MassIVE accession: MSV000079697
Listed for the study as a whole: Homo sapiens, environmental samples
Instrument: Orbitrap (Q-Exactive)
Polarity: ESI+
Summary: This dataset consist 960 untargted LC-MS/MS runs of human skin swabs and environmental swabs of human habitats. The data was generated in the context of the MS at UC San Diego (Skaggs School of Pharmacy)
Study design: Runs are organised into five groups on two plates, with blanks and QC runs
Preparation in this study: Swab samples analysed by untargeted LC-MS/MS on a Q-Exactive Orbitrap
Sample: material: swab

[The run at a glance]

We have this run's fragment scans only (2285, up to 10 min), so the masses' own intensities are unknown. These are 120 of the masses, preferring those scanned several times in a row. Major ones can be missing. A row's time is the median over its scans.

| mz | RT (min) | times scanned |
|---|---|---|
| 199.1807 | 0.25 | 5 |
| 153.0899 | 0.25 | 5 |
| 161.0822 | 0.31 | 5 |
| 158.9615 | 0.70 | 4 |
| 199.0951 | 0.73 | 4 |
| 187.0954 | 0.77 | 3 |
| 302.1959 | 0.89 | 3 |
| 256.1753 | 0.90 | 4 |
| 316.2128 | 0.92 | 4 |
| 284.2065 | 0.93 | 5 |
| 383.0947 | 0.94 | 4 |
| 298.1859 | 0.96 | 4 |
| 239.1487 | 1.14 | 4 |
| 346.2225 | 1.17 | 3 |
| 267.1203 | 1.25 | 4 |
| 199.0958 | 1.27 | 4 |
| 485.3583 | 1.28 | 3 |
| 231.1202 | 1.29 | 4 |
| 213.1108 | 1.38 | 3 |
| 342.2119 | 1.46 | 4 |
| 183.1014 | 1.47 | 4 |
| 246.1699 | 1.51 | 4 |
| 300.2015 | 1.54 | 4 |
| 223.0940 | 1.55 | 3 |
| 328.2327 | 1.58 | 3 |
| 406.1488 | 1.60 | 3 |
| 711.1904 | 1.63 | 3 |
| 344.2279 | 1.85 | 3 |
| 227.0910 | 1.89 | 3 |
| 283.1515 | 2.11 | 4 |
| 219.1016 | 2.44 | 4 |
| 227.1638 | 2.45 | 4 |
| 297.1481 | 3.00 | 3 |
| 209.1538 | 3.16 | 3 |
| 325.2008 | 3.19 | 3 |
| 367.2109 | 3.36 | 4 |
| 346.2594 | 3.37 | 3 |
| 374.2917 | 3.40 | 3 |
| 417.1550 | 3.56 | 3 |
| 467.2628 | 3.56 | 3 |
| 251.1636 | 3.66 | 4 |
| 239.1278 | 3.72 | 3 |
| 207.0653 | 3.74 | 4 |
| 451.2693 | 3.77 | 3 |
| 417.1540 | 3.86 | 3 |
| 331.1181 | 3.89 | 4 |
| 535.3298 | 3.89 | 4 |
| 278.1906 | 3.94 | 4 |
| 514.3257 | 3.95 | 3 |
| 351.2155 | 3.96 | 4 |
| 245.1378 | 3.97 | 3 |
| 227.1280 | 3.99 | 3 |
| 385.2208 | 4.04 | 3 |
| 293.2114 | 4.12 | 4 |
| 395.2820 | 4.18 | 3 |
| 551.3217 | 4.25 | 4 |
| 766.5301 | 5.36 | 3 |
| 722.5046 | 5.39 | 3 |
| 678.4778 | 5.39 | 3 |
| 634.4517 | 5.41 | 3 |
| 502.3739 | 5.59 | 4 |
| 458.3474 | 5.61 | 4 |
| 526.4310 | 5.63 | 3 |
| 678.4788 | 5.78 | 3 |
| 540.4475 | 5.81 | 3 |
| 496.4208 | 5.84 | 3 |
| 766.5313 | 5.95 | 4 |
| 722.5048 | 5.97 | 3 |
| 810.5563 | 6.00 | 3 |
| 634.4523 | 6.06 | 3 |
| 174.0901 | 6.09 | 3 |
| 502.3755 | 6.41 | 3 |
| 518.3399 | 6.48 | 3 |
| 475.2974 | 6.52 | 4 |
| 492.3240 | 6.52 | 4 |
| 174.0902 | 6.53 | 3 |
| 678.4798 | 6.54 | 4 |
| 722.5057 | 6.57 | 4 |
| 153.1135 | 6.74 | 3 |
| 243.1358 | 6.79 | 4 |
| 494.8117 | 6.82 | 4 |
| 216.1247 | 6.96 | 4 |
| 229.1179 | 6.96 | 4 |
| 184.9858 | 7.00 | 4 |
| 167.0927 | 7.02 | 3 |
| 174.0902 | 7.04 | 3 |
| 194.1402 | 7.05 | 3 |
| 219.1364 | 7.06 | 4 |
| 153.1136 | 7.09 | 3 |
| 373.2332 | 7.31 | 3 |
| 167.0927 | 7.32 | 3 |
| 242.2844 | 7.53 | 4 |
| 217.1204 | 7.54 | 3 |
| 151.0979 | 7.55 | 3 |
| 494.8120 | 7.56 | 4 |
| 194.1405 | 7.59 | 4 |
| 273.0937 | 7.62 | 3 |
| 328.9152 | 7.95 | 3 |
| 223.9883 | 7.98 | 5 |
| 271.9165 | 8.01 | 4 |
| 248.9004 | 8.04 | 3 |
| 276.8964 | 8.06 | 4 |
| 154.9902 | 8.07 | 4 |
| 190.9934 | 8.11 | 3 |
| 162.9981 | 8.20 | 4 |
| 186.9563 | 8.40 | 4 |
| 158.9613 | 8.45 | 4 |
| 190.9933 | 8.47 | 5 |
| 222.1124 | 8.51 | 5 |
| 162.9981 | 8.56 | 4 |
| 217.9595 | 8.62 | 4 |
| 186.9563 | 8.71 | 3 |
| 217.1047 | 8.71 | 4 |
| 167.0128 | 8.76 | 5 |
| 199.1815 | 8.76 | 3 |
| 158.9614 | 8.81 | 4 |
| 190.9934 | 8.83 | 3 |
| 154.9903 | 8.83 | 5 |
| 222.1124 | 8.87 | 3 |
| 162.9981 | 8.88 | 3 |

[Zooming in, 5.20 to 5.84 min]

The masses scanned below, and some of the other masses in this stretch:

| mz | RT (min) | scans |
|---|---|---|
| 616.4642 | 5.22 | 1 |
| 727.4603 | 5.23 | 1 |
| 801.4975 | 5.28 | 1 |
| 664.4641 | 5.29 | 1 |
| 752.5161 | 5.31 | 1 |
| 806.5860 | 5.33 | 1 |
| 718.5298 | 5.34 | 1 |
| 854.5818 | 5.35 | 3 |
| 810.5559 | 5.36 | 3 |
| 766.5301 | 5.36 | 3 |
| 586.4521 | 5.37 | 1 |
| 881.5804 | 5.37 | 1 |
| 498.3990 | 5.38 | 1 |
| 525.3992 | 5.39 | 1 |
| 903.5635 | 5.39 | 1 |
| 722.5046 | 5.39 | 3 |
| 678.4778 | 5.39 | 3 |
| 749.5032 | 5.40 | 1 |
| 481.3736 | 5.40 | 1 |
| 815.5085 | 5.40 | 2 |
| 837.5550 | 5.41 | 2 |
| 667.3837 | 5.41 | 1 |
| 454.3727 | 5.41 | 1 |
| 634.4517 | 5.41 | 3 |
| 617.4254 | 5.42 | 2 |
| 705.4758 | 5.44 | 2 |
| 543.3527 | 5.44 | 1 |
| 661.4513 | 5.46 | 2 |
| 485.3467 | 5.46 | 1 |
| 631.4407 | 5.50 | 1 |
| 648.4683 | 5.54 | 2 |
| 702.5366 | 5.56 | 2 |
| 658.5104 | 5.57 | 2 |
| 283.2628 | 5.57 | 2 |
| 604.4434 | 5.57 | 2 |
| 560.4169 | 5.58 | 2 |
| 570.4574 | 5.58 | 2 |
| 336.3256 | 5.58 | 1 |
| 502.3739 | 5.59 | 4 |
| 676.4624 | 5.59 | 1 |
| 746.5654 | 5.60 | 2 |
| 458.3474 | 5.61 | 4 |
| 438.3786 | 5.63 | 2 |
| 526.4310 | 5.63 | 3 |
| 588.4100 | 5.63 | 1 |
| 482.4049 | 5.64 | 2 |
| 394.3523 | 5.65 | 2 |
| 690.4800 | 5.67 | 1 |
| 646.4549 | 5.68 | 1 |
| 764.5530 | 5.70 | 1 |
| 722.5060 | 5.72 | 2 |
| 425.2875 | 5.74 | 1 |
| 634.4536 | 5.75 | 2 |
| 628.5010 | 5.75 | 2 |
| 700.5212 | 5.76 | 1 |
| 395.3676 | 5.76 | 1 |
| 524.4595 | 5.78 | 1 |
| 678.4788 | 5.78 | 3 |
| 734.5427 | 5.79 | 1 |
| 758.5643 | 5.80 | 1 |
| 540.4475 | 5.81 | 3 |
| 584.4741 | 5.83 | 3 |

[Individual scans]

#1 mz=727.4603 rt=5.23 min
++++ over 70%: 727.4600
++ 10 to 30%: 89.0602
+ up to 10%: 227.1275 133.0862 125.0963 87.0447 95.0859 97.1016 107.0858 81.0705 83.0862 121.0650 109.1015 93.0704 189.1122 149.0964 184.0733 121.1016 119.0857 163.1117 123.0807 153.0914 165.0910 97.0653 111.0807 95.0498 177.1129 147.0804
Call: Tentatively CCCCCCCCCc1ccc(OCCOCCOCCOCCOCCOCCOCCOCCOCCOCCOCCO)cc1 or a related isomer (C37H68O12, [M+Na]+). Likely class: Phenol ethers. Another ion of the same compound would help confirm this.
Peak assignments: 727.4600 C37H68NaO12+ (precursor); 227.1275 C12H19O4+; 189.1122 C9H17O4+; 177.1129 C8H17O4+; 165.0910 C10H13O2+; 163.1117 C11H15O+; 153.0914 C9H13O2+; 149.0964 C10H13O+; 147.0804 C10H11O+; 121.1016 C9H13+; 121.0650 C8H9O+; 119.0857 C9H11+; 111.0807 C7H11O+; 109.1015 C8H13+; 107.0858 C8H11+; 97.1016 C7H13+; 97.0653 C6H9O+; 95.0859 C7H11+; 95.0498 C6H7O+; 93.0704 C7H9+; 89.0602 C4H9O2+; 87.0447 C4H7O2+; 83.0862 C6H11+; 81.0705 C6H9+

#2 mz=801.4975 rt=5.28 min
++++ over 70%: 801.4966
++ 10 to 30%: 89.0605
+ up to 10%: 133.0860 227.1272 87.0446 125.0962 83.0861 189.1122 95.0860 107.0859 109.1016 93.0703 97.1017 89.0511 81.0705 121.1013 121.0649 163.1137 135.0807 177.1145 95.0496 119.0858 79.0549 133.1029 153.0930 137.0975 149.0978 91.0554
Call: Likely formula C40H74O14 ([M+Na]+, ion C40H74NaO14+). Another ion of the same compound would help confirm this.
Peak assignments: 801.4966 C40H74NaO14+ (precursor); 227.1272 C12H19O4+; 189.1122 C9H17O4+; 121.1013 C9H13+; 121.0649 C8H9O+; 119.0858 C9H11+; 109.1016 C8H13+; 107.0859 C8H11+; 97.1017 C7H13+; 95.0860 C7H11+; 95.0496 C6H7O+; 93.0703 C7H9+; 89.0605 C4H9O2+; 87.0446 C4H7O2+; 83.0861 C6H11+; 81.0705 C6H9+; 79.0549 C6H7+

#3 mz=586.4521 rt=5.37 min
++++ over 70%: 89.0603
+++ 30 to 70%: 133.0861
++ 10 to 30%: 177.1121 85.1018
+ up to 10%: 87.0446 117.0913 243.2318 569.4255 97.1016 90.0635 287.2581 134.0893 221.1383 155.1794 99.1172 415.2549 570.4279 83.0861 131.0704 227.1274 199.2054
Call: Tentatively CCCCCCCCCCCOCCOCCOCCOCCOCCOCCOCCOCCOCCO or a related isomer (C29H60O10, [M+NH4]+). Likely class: Organooxygen compounds.
Peak assignments: 569.4255 C29H61O10+ loss of NH3; 287.2581 C17H35O3+; 243.2318 C15H31O2+; 177.1121 C8H17O4+; 117.0913 C6H13O2+; 97.1016 C7H13+; 89.0603 C4H9O2+; 87.0446 C4H7O2+; 85.1018 C6H13+

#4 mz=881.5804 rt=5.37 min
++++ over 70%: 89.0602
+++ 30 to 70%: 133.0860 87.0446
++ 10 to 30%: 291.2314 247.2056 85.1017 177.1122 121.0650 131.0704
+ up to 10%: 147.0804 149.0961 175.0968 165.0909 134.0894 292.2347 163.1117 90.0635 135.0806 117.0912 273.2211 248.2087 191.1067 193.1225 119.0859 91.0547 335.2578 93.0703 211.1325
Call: Tentatively CCCCCCCCCc1ccc(OCCOCCOCCOCCOCCOCCOCCOCCOCCOCCOCCOCCOCCOCCOCCO)cc1 or a related isomer (C45H84O16, [M+H]+).
Peak assignments: 291.2314 C19H31O2+; 247.2056 C17H27O+; 177.1122 C8H17O4+; 175.0968 C8H15O4+; 165.0909 C10H13O2+; 163.1117 C11H15O+; 149.0961 C10H13O+; 147.0804 C10H11O+; 131.0704 C6H11O3+; 121.0650 C8H9O+; 89.0602 C4H9O2+; 87.0446 C4H7O2+; 85.1017 C6H13+
Possible structures for C45H84O16 [M+H]+ (probability): 0.41 CCCCCCCCCc1ccc(OCCOCCOCCOCCOCCOCCOCCOCCOCCOCCOCCOCCOCCOCCOCCO)cc1; 0.04 CCC(C)CCC(CC)c1ccc(OCCOCCOCCOCCOCCOCCOCCOCCOCCOCCOCCOCCOCCOCCOCCO)cc1; 0.55 something else

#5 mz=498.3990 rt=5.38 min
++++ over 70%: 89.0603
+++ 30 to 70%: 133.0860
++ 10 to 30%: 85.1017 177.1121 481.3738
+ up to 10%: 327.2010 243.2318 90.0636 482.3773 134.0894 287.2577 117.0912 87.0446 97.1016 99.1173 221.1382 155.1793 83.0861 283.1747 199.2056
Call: Tentatively CCCCCCCCCCCOCCOCCOCCOCCOCCOCCOCCO or a related isomer (C25H52O8, [M+NH4]+). Likely class: Organooxygen compounds.
Peak assignments: 481.3738 C25H53O8+ loss of NH3; 327.2010 C14H31O8+; 243.2318 C15H31O2+; 177.1121 C8H17O4+; 117.0912 C6H13O2+; 89.0603 C4H9O2+; 87.0446 C4H7O2+; 85.1017 C6H13+

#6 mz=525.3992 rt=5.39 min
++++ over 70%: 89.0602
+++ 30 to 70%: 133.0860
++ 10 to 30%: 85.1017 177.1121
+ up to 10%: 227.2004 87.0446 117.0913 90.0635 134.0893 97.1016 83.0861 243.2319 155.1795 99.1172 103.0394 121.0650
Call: Best ion formula, uncertain: C27H57O9+. Likely class: Organooxygen compounds.
Peak assignments: 227.2004 C14H27O2+; 177.1121 C8H17O4+; 117.0913 C6H13O2+; 89.0602 C4H9O2+; 87.0446 C4H7O2+; 85.1017 C6H13+

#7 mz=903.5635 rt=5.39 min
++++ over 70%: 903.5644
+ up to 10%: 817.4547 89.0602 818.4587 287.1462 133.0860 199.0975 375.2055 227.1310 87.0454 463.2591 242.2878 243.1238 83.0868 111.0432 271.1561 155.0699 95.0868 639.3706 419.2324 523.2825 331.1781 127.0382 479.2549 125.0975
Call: Appears at about the same time as scan 4, and together they fit one molecule, C45H84O16, as [M+H]+ there and [M+Na]+ here. Tentatively CCCCCCCCCc1ccc(OCCOCCOCCOCCOCCOCCOCCOCCOCCOCCOCCOCCOCCOCCOCCO)cc1 or a related isomer (C45H84O16, [M+Na]+). Another ion of the same compound would help confirm this.
Peak assignments: 903.5644 C45H84NaO16+ (precursor); 817.4547 C39H70NaO16+ loss of C6H14; 639.3706 C32H56NaO11+; 287.1462 C12H24NaO6+; 243.1238 C12H19O5+; 199.0975 C10H15O4+; 155.0699 C8H11O3+; 127.0382 C6H7O3+; 111.0432 C6H7O2+; 89.0602 C4H9O2+

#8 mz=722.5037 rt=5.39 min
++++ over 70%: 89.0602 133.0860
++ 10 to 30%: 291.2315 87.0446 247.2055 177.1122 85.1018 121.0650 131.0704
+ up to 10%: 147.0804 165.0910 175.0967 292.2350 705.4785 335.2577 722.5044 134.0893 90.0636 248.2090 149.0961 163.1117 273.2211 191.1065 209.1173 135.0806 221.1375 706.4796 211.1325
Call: Tentatively CCCCCCCCCc1ccc(OCCOCCOCCOCCOCCOCCOCCOCCOCCOCCOCCO)cc1 or a related isomer (C37H68O12, [M+NH4]+). Likely class: Phenol ethers.
Peak assignments: 722.5044 C37H72NO12+ (precursor); 705.4785 C37H69O12+ loss of NH3; 335.2577 C21H35O3+; 291.2315 C19H31O2+; 247.2055 C17H27O+; 177.1122 C8H17O4+; 175.0967 C8H15O4+; 165.0910 C10H13O2+; 163.1117 C11H15O+; 149.0961 C10H13O+; 147.0804 C10H11O+; 131.0704 C6H11O3+; 121.0650 C8H9O+; 89.0602 C4H9O2+; 87.0446 C4H7O2+; 85.1018 C6H13+
Possible structures for C37H68O12 [M+NH4]+ (probability): 0.34 CCCCCCCCCc1ccc(OCCOCCOCCOCCOCCOCCOCCOCCOCCOCCOCCO)cc1; 0.09 CCCCCCC(C)(C)c1ccc(OCCOCCOCCOCCOCCOCCOCCOCCOCCOCCOCCO)cc1; 0.04 CCC(C)CCC(CC)c1ccc(OCCOCCOCCOCCOCCOCCOCCOCCOCCOCCOCCO)cc1; 0.53 something else

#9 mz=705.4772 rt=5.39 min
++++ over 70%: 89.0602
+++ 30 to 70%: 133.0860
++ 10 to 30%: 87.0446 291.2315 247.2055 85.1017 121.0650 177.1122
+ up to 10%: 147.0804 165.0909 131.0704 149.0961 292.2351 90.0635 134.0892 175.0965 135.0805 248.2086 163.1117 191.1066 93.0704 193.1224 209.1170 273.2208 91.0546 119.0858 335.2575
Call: Comes out with scan 8, and together they fit one molecule, C37H68O12, as [M+NH4]+ there and [M+H]+ here. Tentatively CCCCCCCCCc1ccc(OCCOCCOCCOCCOCCOCCOCCOCCOCCOCCOCCO)cc1 or a related isomer (C37H68O12, [M+H]+). Likely class: Phenol ethers.
Peak assignments: 291.2315 C19H31O2+; 247.2055 C17H27O+; 177.1122 C8H17O4+; 165.0909 C10H13O2+; 149.0961 C10H13O+; 147.0804 C10H11O+; 131.0704 C6H11O3+; 121.0650 C8H9O+; 89.0602 C4H9O2+; 87.0446 C4H7O2+; 85.1017 C6H13+
Possible structures for C37H68O12 [M+H]+ (probability): 0.38 CCCCCCCCCc1ccc(OCCOCCOCCOCCOCCOCCOCCOCCOCCOCCOCCO)cc1; 0.04 CCCCCCC(C)(C)c1ccc(OCCOCCOCCOCCOCCOCCOCCOCCOCCOCCOCCO)cc1; 0.03 CCC(C)CCC(CC)c1ccc(OCCOCCOCCOCCOCCOCCOCCOCCOCCOCCOCCO)cc1; 0.55 something else

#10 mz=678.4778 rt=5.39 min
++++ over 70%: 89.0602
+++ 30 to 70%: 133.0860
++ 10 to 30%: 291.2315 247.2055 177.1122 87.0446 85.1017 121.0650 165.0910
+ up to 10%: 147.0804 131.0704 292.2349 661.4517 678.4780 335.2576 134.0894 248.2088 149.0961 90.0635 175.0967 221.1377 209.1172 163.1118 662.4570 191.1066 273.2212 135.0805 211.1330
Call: Tentatively CCCCCCCCCc1ccc(OCCOCCOCCOCCOCCOCCOCCOCCOCCOCCO)cc1 or a related isomer (C35H64O11, [M+NH4]+).
Peak assignments: 678.4780 C35H68NO11+ (precursor); 661.4517 C35H65O11+ loss of NH3; 335.2576 C21H35O3+; 291.2315 C19H31O2+; 247.2055 C17H27O+; 221.1377 C10H21O5+; 177.1122 C8H17O4+; 175.0967 C8H15O4+; 165.0910 C10H13O2+; 149.0961 C10H13O+; 147.0804 C10H11O+; 131.0704 C6H11O3+; 121.0650 C8H9O+; 89.0602 C4H9O2+; 87.0446 C4H7O2+; 85.1017 C6H13+
Possible structures for C35H64O11 [M+NH4]+ (probability): 0.18 CCCCCCCCCc1ccc(OCCOCCOCCOCCOCCOCCOCCOCCOCCOCCO)cc1; 0.14 CCCCCCC(C)(C)c1ccc(OCCOCCOCCOCCOCCOCCOCCOCCOCCOCCO)cc1; 0.06 CC(C)CC(C)CC(C)c1ccc(OCCOCCOCCOCCOCCOCCOCCOCCOCCOCCO)cc1; 0.62 something else

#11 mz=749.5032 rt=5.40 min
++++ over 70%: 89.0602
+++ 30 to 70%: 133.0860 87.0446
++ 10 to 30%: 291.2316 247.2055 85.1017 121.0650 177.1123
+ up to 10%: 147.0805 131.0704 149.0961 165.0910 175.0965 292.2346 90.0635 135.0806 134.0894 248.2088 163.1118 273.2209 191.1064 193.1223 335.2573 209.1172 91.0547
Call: Tentatively CCCCCCCCCc1ccc(OCCOCCOCCOCCOCCOCCOCCOCCOCCOCCOCCOCCO)cc1 or a related isomer (C39H72O13, [M+H]+). Likely class: Phenol ethers.
Peak assignments: 291.2316 C19H31O2+; 247.2055 C17H27O+; 177.1123 C8H17O4+; 175.0965 C8H15O4+; 165.0910 C10H13O2+; 149.0961 C10H13O+; 147.0805 C10H11O+; 131.0704 C6H11O3+; 121.0650 C8H9O+; 89.0602 C4H9O2+; 87.0446 C4H7O2+; 85.1017 C6H13+
Possible structures for C39H72O13 [M+H]+ (probability): 0.38 CCCCCCCCCc1ccc(OCCOCCOCCOCCOCCOCCOCCOCCOCCOCCOCCOCCO)cc1; 0.62 something else

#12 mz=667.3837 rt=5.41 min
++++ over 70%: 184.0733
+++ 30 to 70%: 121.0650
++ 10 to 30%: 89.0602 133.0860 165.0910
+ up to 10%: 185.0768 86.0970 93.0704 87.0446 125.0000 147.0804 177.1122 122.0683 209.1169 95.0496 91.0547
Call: By mass alone: 121.0650 C8H9O+, 93.0704 C7H9+, 89.0602 C4H9O2+, 87.0446 C4H7O2+, 86.0970 C5H12N+. Often a marker: 89.0602 (polyethylene glycol unit); isomers are possible.

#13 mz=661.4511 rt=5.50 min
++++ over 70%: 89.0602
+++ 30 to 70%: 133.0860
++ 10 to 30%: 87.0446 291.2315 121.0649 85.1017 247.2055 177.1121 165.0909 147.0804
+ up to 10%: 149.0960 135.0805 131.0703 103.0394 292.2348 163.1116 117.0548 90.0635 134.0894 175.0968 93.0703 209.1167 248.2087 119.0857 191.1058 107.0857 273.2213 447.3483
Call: Comes out with scan 10, and the two masses fit one molecule, C35H64O11, as [M+NH4]+ there and [M+H]+ here. Tentatively CCCCCCCCCc1ccc(OCCOCCOCCOCCOCCOCCOCCOCCOCCOCCO)cc1 or a related isomer (C35H64O11, [M+H]+). Likely class: Phenol ethers.
Peak assignments: 291.2315 C19H31O2+; 247.2055 C17H27O+; 209.1167 C12H17O3+; 177.1121 C8H17O4+; 175.0968 C8H15O4+; 165.0909 C10H13O2+; 163.1116 C11H15O+; 149.0960 C10H13O+; 147.0804 C10H11O+; 131.0703 C6H11O3+; 121.0649 C8H9O+; 117.0548 C5H9O3+; 103.0394 C4H7O3+; 93.0703 C7H9+; 89.0602 C4H9O2+; 87.0446 C4H7O2+; 85.1017 C6H13+
Possible structures for C35H64O11 [M+H]+ (probability): 0.28 CCCCCCCCCc1ccc(OCCOCCOCCOCCOCCOCCOCCOCCOCCOCCO)cc1; 0.07 CC(C)C(C)CC(C)(C)c1ccc(OCCOCCOCCOCCOCCOCCOCCOCCOCCOCCO)cc1; 0.03 CCCCCCC(C)(C)c1ccc(OCCOCCOCCOCCOCCOCCOCCOCCOCCOCCO)cc1; 0.03 CCC(C)CCC(CC)c1ccc(OCCOCCOCCOCCOCCOCCOCCOCCOCCOCCO)cc1; 0.03 CC(C)CCCCCCc1ccc(OCCOCCOCCOCCOCCOCCOCCOCCOCCOCCO)cc1; 0.56 something else

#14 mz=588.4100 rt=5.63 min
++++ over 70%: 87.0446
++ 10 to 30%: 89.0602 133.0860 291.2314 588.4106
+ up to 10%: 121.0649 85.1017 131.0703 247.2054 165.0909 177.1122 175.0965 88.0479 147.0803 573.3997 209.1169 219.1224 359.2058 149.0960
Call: [M+NH4]+ of C31H54O9; best candidate, uncertain: CCCCCCCCCc1ccc(OCCOCCOCCOCCOCCOCCOCCOC(C)=O)cc1. Likely class: Phenol ethers.
Peak assignments: 588.4106 C31H58NO9+ (precursor); 291.2314 C19H31O2+; 247.2054 C17H27O+; 175.0965 C8H15O4+; 165.0909 C10H13O2+; 131.0703 C6H11O3+; 121.0649 C8H9O+; 87.0446 C4H7O2+; 85.1017 C6H13+
Possible structures for C31H54O9 [M+NH4]+ (probability): 0.63 CCCCCCCCCc1ccc(OCCOCCOCCOCCOCCOCCOCCOC(C)=O)cc1; 0.04 CCCCCCCCCc1ccc(OCCOCCOCCOCCOCCOCCOCCOCC=O)cc1; 0.04 CCCCCCCCCc1ccc(OCCOCCOCCOCCOCCOCCOCCCC(=O)O)cc1; 0.29 something else

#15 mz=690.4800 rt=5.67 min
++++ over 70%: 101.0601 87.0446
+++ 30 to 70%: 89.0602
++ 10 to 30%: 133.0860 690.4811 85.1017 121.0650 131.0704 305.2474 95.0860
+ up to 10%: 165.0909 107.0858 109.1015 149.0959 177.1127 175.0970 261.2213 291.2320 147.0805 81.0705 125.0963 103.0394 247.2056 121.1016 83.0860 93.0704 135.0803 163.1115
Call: Likely formula C36H64O11 ([M+NH4]+, ion C36H68NO11+).
Peak assignments: 690.4811 C36H68NO11+ (precursor); 305.2474 C20H33O2+; 291.2320 C19H31O2+; 261.2213 C18H29O+; 247.2056 C17H27O+; 177.1127 C8H17O4+; 175.0970 C8H15O4+; 165.0909 C10H13O2+; 163.1115 C11H15O+; 149.0959 C10H13O+; 147.0805 C10H11O+; 131.0704 C6H11O3+; 121.1016 C9H13+; 121.0650 C8H9O+; 109.1015 C8H13+; 107.0858 C8H11+; 103.0394 C4H7O3+; 101.0601 C5H9O2+; 95.0860 C7H11+; 93.0704 C7H9+; 89.0602 C4H9O2+; 87.0446 C4H7O2+; 85.1017 C6H13+; 83.0860 C6H11+; 81.0705 C6H9+
Possible structures for C36H64O11 [M+NH4]+ (probability): 0.10 CCCCCCCCCc1ccc(OCCOCCOCCOCCOCCOCCOCCOCCOCCC(=O)OCC)cc1; 0.90 something else

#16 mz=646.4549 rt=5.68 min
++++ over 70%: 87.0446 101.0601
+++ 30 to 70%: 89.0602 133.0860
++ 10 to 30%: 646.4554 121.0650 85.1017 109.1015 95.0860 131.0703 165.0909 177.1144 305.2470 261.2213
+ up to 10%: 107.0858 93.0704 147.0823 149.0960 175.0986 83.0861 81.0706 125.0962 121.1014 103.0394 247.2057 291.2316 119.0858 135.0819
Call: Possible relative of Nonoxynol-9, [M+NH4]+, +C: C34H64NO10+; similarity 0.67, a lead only. Candidate ion formulas, none certain: C34H64NO10+, score 0.14. By mass alone: 149.0960 C10H13O+, 131.0703 C6H11O3+, 121.1014 C9H13+, 121.0650 C8H9O+, 119.0858 C9H11+, 109.1015 C8H13+, 107.0858 C8H11+, 103.0394 C4H7O3+, 101.0601 C5H9O2+, 95.0860 C7H11+, 93.0704 C7H9+, 89.0602 C4H9O2+, 87.0446 C4H7O2+, 85.1017 C6H13+, 83.0861 C6H11+, 81.0706 C6H9+. Often a marker: 89.0602 (polyethylene glycol unit); isomers are possible.

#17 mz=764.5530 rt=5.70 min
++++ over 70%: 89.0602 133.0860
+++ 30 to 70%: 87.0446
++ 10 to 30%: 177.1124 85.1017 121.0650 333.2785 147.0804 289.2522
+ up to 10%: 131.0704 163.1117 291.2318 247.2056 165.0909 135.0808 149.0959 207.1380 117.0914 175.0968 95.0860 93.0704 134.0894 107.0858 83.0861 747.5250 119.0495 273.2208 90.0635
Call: Likely formula C40H74O12 ([M+NH4]+, ion C40H78NO12+).
Peak assignments: 333.2785 C22H37O2+; 291.2318 C19H31O2+; 289.2522 C20H33O+; 247.2056 C17H27O+; 207.1380 C13H19O2+; 177.1124 C8H17O4+; 175.0968 C8H15O4+; 165.0909 C10H13O2+; 163.1117 C11H15O+; 149.0959 C10H13O+; 147.0804 C10H11O+; 131.0704 C6H11O3+; 121.0650 C8H9O+; 117.0914 C6H13O2+; 107.0858 C8H11+; 95.0860 C7H11+; 93.0704 C7H9+; 89.0602 C4H9O2+; 87.0446 C4H7O2+; 85.1017 C6H13+
Possible structures for C40H74O12 [M+NH4]+ (probability): 0.15 CCCCCCCCCCCCc1ccc(OCCOCCOCCOCCOCCOCCOCCOCCOCCOCCOCCO)cc1 (in silico); 0.85 something else

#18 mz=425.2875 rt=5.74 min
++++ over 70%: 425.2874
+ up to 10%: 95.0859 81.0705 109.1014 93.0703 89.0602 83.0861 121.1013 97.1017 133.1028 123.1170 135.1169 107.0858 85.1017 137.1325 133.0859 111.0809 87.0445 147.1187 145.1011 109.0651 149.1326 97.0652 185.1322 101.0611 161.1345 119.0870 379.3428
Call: [M+Na]+ of C22H42O6; best candidate, uncertain: Triethylene glycol bis(2-ethylhexanoate), CCCCC(CC)C(=O)OCCOCCOCCOC(=O)C(CC)CCCC. Another ion of the same compound would help confirm this.
Peak assignments: 425.2874 C22H42NaO6+ (precursor); 185.1322 C14H17+; 149.1326 C11H17+; 145.1011 C11H13+; 137.1325 C10H17+; 135.1169 C10H15+; 123.1170 C9H15+; 121.1013 C9H13+; 111.0809 C7H11O+; 109.1014 C8H13+; 109.0651 C7H9O+; 107.0858 C8H11+; 97.1017 C7H13+; 97.0652 C6H9O+; 95.0859 C7H11+; 93.0703 C7H9+; 87.0445 C4H7O2+; 85.1017 C6H13+; 83.0861 C6H11+; 81.0705 C6H9+

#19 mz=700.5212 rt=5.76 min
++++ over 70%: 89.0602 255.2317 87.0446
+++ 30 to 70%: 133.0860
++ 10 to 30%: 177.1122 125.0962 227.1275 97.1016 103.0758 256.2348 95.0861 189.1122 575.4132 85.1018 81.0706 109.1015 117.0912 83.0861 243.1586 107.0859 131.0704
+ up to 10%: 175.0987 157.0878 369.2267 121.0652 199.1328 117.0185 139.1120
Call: Likely formula C35H70O12 ([M+NH4]+, ion C35H74NO12+). A better scan would help confirm this.
Peak assignments: 369.2267 C20H33O6+; 255.2317 C16H31O2+; 243.1586 C13H23O4+; 227.1275 C12H19O4+; 199.1328 C11H19O3+; 189.1122 C9H17O4+; 177.1122 C8H17O4+; 139.1120 C9H15O+; 131.0704 C6H11O3+; 121.0652 C8H9O+; 117.0912 C6H13O2+; 117.0185 C4H5O4+; 109.1015 C8H13+; 107.0859 C8H11+; 103.0758 C5H11O2+; 97.1016 C7H13+; 95.0861 C7H11+; 89.0602 C4H9O2+; 87.0446 C4H7O2+; 85.1018 C6H13+; 83.0861 C6H11+; 81.0706 C6H9+
Possible structures for C35H70O12 [M+NH4]+ (probability): 0.13 CCCCCCCCCCCCCCC(=O)OCCOCCOCCOCCOCCOCCOCCOCCOCCOCCO (in silico); 0.87 something else

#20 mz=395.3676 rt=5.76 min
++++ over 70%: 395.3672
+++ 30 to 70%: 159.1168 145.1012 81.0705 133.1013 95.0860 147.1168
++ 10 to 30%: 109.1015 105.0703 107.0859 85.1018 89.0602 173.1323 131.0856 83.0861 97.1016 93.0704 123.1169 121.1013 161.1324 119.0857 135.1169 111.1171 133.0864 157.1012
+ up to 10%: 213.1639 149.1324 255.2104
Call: Best ion formula, uncertain: C29H47+. Likely class: Steroids and steroid derivatives.
Peak assignments: 395.3672 C29H47+ (precursor); 255.2104 C19H27+; 213.1639 C16H21+; 173.1323 C13H17+; 161.1324 C12H17+; 159.1168 C12H15+; 157.1012 C12H13+; 149.1324 C11H17+; 147.1168 C11H15+; 145.1012 C11H13+; 135.1169 C10H15+; 131.0856 C10H11+; 123.1169 C9H15+; 121.1013 C9H13+; 119.0857 C9H11+; 111.1171 C8H15+; 109.1015 C8H13+; 107.0859 C8H11+; 105.0703 C8H9+; 97.1016 C7H13+; 95.0860 C7H11+; 93.0704 C7H9+; 85.1018 C6H13+; 83.0861 C6H11+; 81.0705 C6H9+
Possible structures (probability): 0.19 Ikshusterol, CCC(CCC(C)C1CCC2C3C(O)C=C4CC(O)CCC4(C)C3CCC12C)C(C)C as [M+H-2H2O]+; 0.04 Stigmast-4-ene-3,6-diol, CCC(CCC(C)C1CCC2C3CC(O)C4=CC(O)CCC4(C)C3CCC12C)C(C)C as [M+H-2H2O]+; 0.04 CCC(CCC(C)C1CCC2C3C=CC4=CC=CCC4(C)C3CCC12C)C(C)C as [M+H]+; 0.73 something else

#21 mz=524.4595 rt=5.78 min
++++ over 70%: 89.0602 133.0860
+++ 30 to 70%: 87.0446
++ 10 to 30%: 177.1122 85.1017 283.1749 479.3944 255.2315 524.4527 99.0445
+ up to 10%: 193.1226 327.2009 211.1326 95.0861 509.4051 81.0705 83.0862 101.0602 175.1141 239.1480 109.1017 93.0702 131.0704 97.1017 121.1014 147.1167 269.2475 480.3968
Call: By mass alone: 147.1167 C11H15+, 131.0704 C6H11O3+, 121.1014 C9H13+, 109.1017 C8H13+, 101.0602 C5H9O2+, 99.0445 C5H7O2+, 97.1017 C7H13+, 95.0861 C7H11+, 93.0702 C7H9+, 89.0602 C4H9O2+, 87.0446 C4H7O2+, 85.1017 C6H13+, 83.0862 C6H11+, 81.0705 C6H9+. Often a marker: 89.0602 (polyethylene glycol unit); isomers are possible.

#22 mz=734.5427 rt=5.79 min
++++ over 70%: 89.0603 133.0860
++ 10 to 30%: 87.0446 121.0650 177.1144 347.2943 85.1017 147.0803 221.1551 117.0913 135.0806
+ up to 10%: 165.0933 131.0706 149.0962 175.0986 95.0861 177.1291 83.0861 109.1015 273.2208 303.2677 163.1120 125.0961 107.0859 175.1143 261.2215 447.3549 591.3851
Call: By mass alone: 163.1120 C11H15O+, 149.0962 C10H13O+, 131.0706 C6H11O3+, 121.0650 C8H9O+, 117.0913 C6H13O2+, 109.1015 C8H13+, 107.0859 C8H11+, 95.0861 C7H11+, 89.0603 C4H9O2+, 87.0446 C4H7O2+, 85.1017 C6H13+, 83.0861 C6H11+. Often a marker: 89.0603 (polyethylene glycol unit); isomers are possible.

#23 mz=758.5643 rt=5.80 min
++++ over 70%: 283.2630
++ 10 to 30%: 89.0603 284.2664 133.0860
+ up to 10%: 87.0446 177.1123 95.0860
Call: Tentatively CCCCCCCCCCCCCCCC(=O)OCCOCCOCCOCCOCCOCCOCCOCCOCCOCCOCCO or a related isomer (C38H76O13, [M+NH4]+).
Peak assignments: 283.2630 C18H35O2+; 177.1123 C8H17O4+; 89.0603 C4H9O2+; 87.0446 C4H7O2+

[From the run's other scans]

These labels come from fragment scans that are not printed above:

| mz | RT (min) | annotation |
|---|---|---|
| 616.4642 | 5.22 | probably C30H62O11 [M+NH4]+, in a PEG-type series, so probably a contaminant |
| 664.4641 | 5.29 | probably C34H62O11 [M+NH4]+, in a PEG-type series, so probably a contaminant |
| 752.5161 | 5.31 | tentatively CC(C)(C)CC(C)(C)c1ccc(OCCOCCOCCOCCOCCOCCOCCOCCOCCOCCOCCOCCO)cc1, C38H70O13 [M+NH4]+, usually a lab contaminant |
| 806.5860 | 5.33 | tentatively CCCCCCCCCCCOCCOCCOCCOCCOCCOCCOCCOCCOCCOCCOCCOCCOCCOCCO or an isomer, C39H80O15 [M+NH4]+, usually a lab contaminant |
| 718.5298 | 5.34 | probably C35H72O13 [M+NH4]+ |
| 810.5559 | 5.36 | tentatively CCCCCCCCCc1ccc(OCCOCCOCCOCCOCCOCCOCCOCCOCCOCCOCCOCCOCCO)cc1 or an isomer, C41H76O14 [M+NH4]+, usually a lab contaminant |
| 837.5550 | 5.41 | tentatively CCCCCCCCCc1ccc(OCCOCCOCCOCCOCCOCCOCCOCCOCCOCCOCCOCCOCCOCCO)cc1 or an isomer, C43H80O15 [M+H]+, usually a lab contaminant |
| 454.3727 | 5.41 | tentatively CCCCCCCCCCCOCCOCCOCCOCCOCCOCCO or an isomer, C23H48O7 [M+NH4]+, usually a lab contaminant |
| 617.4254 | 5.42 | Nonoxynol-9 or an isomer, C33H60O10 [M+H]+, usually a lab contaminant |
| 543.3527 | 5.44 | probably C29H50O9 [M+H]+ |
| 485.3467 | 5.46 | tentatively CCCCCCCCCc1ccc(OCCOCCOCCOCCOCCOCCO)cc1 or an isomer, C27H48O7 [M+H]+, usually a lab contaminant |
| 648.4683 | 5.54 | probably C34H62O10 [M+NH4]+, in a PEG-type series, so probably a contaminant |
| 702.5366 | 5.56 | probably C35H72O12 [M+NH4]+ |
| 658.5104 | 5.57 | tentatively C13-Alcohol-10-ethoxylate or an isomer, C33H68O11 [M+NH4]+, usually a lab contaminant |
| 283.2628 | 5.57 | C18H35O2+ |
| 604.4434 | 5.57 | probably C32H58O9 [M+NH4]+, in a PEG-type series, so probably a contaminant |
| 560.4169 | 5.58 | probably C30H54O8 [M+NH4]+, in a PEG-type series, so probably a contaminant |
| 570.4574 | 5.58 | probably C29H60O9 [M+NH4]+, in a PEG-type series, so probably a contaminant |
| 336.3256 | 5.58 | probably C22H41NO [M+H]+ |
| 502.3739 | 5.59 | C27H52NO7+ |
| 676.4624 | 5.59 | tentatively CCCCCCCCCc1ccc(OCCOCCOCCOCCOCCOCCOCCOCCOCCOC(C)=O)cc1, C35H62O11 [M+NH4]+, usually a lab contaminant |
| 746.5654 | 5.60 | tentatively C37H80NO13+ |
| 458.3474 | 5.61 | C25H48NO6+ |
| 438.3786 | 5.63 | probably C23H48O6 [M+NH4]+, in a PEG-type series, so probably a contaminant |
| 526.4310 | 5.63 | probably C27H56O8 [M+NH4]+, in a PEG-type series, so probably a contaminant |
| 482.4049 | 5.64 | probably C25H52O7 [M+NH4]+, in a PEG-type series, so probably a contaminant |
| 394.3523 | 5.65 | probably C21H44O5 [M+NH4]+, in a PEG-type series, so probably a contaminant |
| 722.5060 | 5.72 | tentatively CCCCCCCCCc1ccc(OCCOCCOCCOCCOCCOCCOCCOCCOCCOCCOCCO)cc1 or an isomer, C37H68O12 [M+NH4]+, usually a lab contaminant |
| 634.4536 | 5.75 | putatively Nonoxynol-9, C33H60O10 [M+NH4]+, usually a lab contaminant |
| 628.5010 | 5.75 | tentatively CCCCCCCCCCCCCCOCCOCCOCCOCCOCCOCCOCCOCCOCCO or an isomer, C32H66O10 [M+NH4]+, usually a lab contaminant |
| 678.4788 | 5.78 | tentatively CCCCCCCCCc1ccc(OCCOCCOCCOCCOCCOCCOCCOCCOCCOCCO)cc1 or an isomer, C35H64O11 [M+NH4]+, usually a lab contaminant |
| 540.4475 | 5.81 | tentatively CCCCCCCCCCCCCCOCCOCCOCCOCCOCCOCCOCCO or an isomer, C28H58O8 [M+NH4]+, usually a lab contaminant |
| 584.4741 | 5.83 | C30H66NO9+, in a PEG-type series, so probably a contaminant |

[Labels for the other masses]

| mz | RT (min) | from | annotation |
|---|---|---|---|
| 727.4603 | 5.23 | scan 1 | tentatively CCCCCCCCCc1ccc(OCCOCCOCCOCCOCCOCCOCCOCCOCCOCCOCCO)cc1 or an isomer, C37H68O12 [M+Na]+, usually a lab contaminant |
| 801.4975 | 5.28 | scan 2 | probably C40H74O14 [M+Na]+ |
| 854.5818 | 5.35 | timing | probably [M+NH4]+ of the molecule that gives 837.5550 (C43H80O15), usually a lab contaminant |
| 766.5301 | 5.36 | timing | probably [M+NH4]+ of the molecule that gives 749.5032 (C39H72O13), usually a lab contaminant |
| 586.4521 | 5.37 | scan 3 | tentatively CCCCCCCCCCCOCCOCCOCCOCCOCCOCCOCCOCCOCCO or an isomer, C29H60O10 [M+NH4]+, usually a lab contaminant |
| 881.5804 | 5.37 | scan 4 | tentatively CCCCCCCCCc1ccc(OCCOCCOCCOCCOCCOCCOCCOCCOCCOCCOCCOCCOCCOCCOCCO)cc1 or an isomer, C45H84O16 [M+H]+, usually a lab contaminant |
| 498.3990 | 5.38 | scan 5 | tentatively CCCCCCCCCCCOCCOCCOCCOCCOCCOCCOCCO or an isomer, C25H52O8 [M+NH4]+, usually a lab contaminant |
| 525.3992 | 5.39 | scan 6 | tentatively C27H57O9+ |
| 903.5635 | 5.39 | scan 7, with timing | probably [M+Na]+ of the molecule that gives 881.5804 (C45H84O16), usually a lab contaminant |
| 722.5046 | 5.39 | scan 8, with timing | probably [M+NH4]+ of the molecule that gives 705.4758 (C37H68O12), usually a lab contaminant |
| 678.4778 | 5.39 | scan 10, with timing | probably [M+NH4]+ of the molecule that gives 661.4513 (C35H64O11), usually a lab contaminant |
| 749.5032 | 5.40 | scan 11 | tentatively CCCCCCCCCc1ccc(OCCOCCOCCOCCOCCOCCOCCOCCOCCOCCOCCOCCO)cc1 or an isomer, C39H72O13 [M+H]+, usually a lab contaminant |
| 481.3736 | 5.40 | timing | probably [M+H]+ of the molecule that gives 498.3990 (tentatively CCCCCCCCCCCOCCOCCOCCOCCOCCOCCOCCO or an isomer), usually a lab contaminant |
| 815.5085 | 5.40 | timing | probably [M+Na]+ of the molecule that gives 810.5559 (C41H76O14), usually a lab contaminant |
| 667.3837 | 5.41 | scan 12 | not assigned |
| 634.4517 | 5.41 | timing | probably [M+NH4]+ of the molecule that gives 617.4254 (Nonoxynol-9 or an isomer), usually a lab contaminant |
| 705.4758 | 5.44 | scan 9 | tentatively CCCCCCCCCc1ccc(OCCOCCOCCOCCOCCOCCOCCOCCOCCOCCOCCO)cc1 or an isomer, C37H68O12 [M+H]+, usually a lab contaminant |
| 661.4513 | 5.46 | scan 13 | tentatively CCCCCCCCCc1ccc(OCCOCCOCCOCCOCCOCCOCCOCCOCCOCCO)cc1 or an isomer, C35H64O11 [M+H]+, usually a lab contaminant |
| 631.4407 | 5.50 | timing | probably [M+H]+ of the molecule that gives 648.4683 (C34H62O10), in a PEG-type series, so probably a contaminant |
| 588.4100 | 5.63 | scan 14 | tentatively CCCCCCCCCc1ccc(OCCOCCOCCOCCOCCOCCOCCOC(C)=O)cc1, C31H54O9 [M+NH4]+, usually a lab contaminant |
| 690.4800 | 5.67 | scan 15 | probably C36H64O11 [M+NH4]+ |
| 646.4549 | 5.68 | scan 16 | not assigned |
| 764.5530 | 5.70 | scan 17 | probably C40H74O12 [M+NH4]+ |
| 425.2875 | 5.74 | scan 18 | tentatively Triethylene glycol bis(2-ethylhexanoate), C22H42O6 [M+Na]+, usually a lab contaminant |
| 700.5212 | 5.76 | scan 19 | probably C35H70O12 [M+NH4]+ |
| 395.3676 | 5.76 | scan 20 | tentatively C29H47+ |
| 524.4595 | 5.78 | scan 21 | not assigned |
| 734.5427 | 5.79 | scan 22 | not assigned |
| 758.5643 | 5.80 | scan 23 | tentatively CCCCCCCCCCCCCCCC(=O)OCCOCCOCCOCCOCCOCCOCCOCCOCCOCCOCCO or an isomer, C38H76O13 [M+NH4]+, usually a lab contaminant |

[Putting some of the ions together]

- At 5.36 min, 2 masses probably come from one molecule, tentatively CCCCCCCCCc1ccc(OCCOCCOCCOCCOCCOCCOCCOCCOCCOCCOCCOCCOCCO)cc1 or an isomer (C41H76O14), usually a lab contaminant: 810.5559 [M+NH4]+ and 815.5085 [M+Na]+.
- At 5.37 min, 2 masses probably come from one molecule, tentatively CCCCCCCCCc1ccc(OCCOCCOCCOCCOCCOCCOCCOCCOCCOCCOCCOCCOCCOCCOCCO)cc1 or an isomer (C45H84O16), usually a lab contaminant: 881.5804 [M+H]+ and 903.5635 [M+Na]+.
- At 5.38 min, 2 masses probably come from one molecule, tentatively CCCCCCCCCCCOCCOCCOCCOCCOCCOCCOCCO or an isomer (C25H52O8), usually a lab contaminant: 498.3990 [M+NH4]+ and 481.3736 [M+H]+.
- At 5.40 min, 2 masses probably come from one molecule, tentatively CCCCCCCCCc1ccc(OCCOCCOCCOCCOCCOCCOCCOCCOCCOCCOCCOCCO)cc1 or an isomer (C39H72O13), usually a lab contaminant: 749.5032 [M+H]+ and 766.5301 [M+NH4]+.
- At 5.41 min, 2 masses probably come from one molecule, tentatively CCCCCCCCCc1ccc(OCCOCCOCCOCCOCCOCCOCCOCCOCCOCCOCCOCCOCCOCCO)cc1 or an isomer (C43H80O15), usually a lab contaminant: 837.5550 [M+H]+ and 854.5818 [M+NH4]+.
- At 5.42 min, 2 masses probably come from one molecule, Nonoxynol-9 or an isomer (C33H60O10), usually a lab contaminant: 617.4254 [M+H]+ and 634.4517 [M+NH4]+.
- At 5.44 min, 2 masses probably come from one molecule, tentatively CCCCCCCCCc1ccc(OCCOCCOCCOCCOCCOCCOCCOCCOCCOCCOCCO)cc1 or an isomer (C37H68O12), usually a lab contaminant: 705.4758 [M+H]+ and 722.5046 [M+NH4]+.
- At 5.46 min, 2 masses probably come from one molecule, tentatively CCCCCCCCCc1ccc(OCCOCCOCCOCCOCCOCCOCCOCCOCCOCCO)cc1 or an isomer (C35H64O11), usually a lab contaminant: 661.4513 [M+H]+ and 678.4778 [M+NH4]+.
- At 5.54 min, 2 masses probably come from one molecule, C34H62O10, in a PEG-type series, so probably a contaminant: 648.4683 [M+NH4]+ and 631.4407 [M+H]+.